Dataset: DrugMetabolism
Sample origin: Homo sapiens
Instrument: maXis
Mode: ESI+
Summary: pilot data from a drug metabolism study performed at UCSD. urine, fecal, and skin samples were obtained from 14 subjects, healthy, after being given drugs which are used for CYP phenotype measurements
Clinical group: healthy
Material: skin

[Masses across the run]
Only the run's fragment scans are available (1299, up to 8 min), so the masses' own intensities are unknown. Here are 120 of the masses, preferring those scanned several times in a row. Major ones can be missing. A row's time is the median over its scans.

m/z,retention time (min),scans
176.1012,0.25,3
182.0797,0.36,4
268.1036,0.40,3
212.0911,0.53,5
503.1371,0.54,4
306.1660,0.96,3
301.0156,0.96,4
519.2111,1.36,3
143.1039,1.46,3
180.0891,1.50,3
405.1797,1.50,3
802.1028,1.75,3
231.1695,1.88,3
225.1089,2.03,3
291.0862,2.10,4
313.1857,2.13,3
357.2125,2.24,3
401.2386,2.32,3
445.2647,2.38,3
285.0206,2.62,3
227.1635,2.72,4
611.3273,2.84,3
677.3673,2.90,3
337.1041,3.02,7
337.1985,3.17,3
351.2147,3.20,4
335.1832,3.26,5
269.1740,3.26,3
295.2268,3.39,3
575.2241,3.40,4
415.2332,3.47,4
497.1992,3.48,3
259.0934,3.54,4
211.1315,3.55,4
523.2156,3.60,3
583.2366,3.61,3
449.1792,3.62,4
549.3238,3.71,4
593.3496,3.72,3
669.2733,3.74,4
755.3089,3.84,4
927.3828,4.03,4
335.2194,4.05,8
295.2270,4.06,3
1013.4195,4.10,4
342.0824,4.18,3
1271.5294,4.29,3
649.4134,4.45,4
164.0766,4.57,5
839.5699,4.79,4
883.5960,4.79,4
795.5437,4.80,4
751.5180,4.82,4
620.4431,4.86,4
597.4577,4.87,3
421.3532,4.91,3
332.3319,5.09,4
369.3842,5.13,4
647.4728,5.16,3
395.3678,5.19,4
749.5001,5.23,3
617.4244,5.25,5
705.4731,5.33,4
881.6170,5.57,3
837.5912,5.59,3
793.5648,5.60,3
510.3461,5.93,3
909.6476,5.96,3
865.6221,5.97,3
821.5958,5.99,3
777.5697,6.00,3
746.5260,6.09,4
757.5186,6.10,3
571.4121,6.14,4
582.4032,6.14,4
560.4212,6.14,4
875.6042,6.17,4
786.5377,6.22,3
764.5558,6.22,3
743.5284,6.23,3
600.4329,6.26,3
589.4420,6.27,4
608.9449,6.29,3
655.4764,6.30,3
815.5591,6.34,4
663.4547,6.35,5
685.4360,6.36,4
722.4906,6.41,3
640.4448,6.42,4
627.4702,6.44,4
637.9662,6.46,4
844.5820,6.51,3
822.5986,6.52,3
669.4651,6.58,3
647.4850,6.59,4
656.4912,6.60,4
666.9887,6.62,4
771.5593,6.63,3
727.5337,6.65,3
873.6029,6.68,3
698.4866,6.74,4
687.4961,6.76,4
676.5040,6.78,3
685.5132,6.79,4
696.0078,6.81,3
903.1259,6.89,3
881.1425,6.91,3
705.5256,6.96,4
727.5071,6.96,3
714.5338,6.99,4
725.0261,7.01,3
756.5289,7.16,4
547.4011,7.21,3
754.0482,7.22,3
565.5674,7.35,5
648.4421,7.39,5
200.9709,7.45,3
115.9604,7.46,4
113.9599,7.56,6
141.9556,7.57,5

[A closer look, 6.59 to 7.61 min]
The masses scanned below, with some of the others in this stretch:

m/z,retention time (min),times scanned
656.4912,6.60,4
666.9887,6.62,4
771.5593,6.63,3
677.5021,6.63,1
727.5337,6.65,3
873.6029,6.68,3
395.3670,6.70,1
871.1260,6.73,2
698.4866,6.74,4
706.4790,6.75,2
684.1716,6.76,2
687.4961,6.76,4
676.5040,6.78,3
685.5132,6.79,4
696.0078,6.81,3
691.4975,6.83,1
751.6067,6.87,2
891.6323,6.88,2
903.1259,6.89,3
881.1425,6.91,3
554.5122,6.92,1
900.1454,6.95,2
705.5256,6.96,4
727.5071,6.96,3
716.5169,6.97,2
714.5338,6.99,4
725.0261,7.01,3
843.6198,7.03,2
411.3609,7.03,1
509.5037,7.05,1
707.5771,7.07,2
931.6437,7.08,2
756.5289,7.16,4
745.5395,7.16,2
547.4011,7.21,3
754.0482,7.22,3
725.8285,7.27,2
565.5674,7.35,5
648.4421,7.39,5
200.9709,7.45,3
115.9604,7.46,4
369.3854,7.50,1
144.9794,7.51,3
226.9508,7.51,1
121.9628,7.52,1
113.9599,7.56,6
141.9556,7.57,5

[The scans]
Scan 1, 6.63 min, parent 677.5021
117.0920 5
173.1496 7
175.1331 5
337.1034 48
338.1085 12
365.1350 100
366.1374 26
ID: Ion formula probably C37H70N2NaO7+. A better scan would help confirm this.

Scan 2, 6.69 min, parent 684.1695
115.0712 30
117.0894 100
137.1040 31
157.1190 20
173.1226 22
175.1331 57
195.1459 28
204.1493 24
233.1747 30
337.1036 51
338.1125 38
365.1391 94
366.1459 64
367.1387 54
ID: No formula scored well. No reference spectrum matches.

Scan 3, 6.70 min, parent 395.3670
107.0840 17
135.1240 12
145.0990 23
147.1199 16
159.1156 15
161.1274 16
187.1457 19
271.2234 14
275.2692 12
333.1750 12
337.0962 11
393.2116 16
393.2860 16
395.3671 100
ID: Ion formula probably C29H47+. A better scan would help confirm this.

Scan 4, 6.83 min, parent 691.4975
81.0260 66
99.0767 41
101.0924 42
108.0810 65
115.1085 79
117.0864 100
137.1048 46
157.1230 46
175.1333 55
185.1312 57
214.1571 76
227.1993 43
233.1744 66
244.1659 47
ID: Low-mass fragments fit 157.1230 C9H17O2+, 108.0810 C7H10N+. No formula scored well. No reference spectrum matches.

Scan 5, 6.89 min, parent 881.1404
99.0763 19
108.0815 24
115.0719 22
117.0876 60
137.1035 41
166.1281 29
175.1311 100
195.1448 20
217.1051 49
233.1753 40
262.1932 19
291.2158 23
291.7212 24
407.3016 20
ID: Low-mass fragments fit 108.0815 C7H10N+. No formula scored well. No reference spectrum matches.

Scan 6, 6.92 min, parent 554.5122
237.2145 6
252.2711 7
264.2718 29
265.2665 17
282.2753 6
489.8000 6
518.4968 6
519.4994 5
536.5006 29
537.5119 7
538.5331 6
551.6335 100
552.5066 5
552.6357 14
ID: Ion formula C34H68NO4+; adduct and structure open. Some main peaks are unassigned, so the spectrum may be mixed.

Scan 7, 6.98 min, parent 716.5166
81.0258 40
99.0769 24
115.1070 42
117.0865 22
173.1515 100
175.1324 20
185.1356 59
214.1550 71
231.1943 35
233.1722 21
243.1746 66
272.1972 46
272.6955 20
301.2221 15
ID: Ion formula probably C35H74NO13+. This spectrum alone may not be enough to confirm it.
Assigned peaks:
  m/z 173.1515 C10H21O2+
  m/z 175.1324 C9H19O3+
  m/z 231.1943 C13H27O3+
  m/z 233.1722 C12H25O4+
  m/z 243.1746 C17H23O+
Ranked candidates for C35H70O13 [M+NH4]+:
  CCCCCCCCCCCCCOCCOCCOCCOCCOCCOCCOCCOCCOCCOCCOCC(=O)O, p=0.26
  not listed, p=0.74

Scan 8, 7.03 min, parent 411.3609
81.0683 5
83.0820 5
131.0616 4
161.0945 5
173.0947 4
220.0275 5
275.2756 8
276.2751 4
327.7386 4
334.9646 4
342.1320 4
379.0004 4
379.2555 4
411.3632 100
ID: Ion formula probably C29H47O+. This ion alone may not settle the call.

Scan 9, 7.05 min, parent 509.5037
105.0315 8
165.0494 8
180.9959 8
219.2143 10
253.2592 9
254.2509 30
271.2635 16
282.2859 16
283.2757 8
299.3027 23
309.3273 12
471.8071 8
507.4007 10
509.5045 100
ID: Ion formula C32H65N2O2+; adduct and structure open. A better scan would help confirm this.

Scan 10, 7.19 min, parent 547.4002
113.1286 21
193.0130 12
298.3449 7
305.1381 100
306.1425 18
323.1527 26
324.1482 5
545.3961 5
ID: C33H55O6+; most likely C33H54O6 as [M+H]+. No structure assigned.
Assigned peaks:
  m/z 193.0130 C9H5O5+
  m/z 305.1381 C17H21O5+

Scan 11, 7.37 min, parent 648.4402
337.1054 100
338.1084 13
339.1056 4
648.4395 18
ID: Tentative formulas, best first: C37H63NO6P+ 0.08. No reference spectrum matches.

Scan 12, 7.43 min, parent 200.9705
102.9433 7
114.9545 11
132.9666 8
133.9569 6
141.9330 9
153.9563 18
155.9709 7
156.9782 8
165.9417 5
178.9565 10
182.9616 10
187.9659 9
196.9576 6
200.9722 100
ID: Likely inorganic or metal-containing ion. A better scan would help confirm this.

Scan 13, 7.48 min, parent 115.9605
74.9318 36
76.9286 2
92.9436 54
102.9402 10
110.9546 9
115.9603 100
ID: Likely inorganic or metal-containing ion.

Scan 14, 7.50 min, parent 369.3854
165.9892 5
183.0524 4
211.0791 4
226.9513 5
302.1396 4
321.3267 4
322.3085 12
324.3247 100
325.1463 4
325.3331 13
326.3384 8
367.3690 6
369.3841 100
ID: [M+H]+ of C23H48N2O; a weak lead is Stearamidopropyl dimethylamine, CCCCCCCCCCCCCCCCCC(=O)NCCCN(C)C or something close to it. A better scan would help confirm this.
Assigned peaks:
  m/z 321.3267 C21H41N2+
  m/z 324.3247 C21H42NO+ (C2H7N lost)
  m/z 326.3384 C21H44NO+ (C2H5N lost)
  m/z 369.3841 precursor

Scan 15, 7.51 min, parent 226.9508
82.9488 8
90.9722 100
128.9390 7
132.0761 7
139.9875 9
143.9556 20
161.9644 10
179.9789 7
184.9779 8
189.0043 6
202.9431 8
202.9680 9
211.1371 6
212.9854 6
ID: Likely salt cluster ion. A better scan would help confirm this.

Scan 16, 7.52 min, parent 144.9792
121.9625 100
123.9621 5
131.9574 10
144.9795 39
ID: Likely inorganic or metal-containing ion. A better scan would help confirm this.

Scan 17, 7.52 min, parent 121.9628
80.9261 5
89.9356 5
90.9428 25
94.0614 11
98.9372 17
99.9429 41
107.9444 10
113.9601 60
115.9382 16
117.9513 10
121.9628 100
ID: Likely inorganic or metal-containing ion.

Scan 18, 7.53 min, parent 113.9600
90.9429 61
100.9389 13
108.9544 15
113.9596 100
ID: Likely inorganic or metal-containing ion. A better scan would help confirm this.

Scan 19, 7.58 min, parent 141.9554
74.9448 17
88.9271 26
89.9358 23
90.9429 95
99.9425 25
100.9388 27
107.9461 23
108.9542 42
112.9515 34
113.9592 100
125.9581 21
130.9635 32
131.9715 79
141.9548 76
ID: Likely inorganic or metal-containing ion.

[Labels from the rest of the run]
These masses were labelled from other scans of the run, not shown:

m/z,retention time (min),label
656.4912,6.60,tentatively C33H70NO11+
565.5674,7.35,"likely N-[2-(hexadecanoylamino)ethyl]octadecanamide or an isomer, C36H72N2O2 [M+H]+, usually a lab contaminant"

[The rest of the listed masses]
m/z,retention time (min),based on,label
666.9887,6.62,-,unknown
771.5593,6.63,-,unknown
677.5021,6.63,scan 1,tentatively C37H70N2NaO7+
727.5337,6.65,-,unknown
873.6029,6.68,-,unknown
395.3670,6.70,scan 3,tentatively C29H47+
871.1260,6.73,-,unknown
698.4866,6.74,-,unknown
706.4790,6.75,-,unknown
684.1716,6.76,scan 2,unknown
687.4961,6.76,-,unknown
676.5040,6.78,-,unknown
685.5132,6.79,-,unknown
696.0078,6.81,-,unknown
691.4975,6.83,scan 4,unknown
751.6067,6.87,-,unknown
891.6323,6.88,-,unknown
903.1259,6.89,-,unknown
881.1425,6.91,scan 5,unknown
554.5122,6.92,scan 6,probably C34H68NO4+ (the spectrum may be mixed)
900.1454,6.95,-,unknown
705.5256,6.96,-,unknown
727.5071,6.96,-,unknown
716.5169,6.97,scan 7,tentatively C35H74NO13+
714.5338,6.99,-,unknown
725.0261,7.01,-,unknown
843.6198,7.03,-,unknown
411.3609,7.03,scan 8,tentatively C29H47O+
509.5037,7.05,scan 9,probably C32H65N2O2+
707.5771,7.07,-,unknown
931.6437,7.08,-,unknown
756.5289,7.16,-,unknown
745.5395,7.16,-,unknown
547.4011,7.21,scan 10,probably C33H54O6 [M+H]+
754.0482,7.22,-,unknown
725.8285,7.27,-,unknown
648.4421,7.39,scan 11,unknown
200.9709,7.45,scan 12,probably an inorganic or metal-containing ion
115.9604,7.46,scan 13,probably an inorganic or metal-containing ion
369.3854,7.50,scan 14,"tentatively Stearamidopropyl dimethylamine or an isomer, C23H48N2O [M+H]+, usually a lab contaminant"
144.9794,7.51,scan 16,probably an inorganic or metal-containing ion
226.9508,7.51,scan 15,probably a salt cluster ion
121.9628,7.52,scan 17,probably an inorganic or metal-containing ion
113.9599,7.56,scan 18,probably an inorganic or metal-containing ion
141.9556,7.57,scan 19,probably an inorganic or metal-containing ion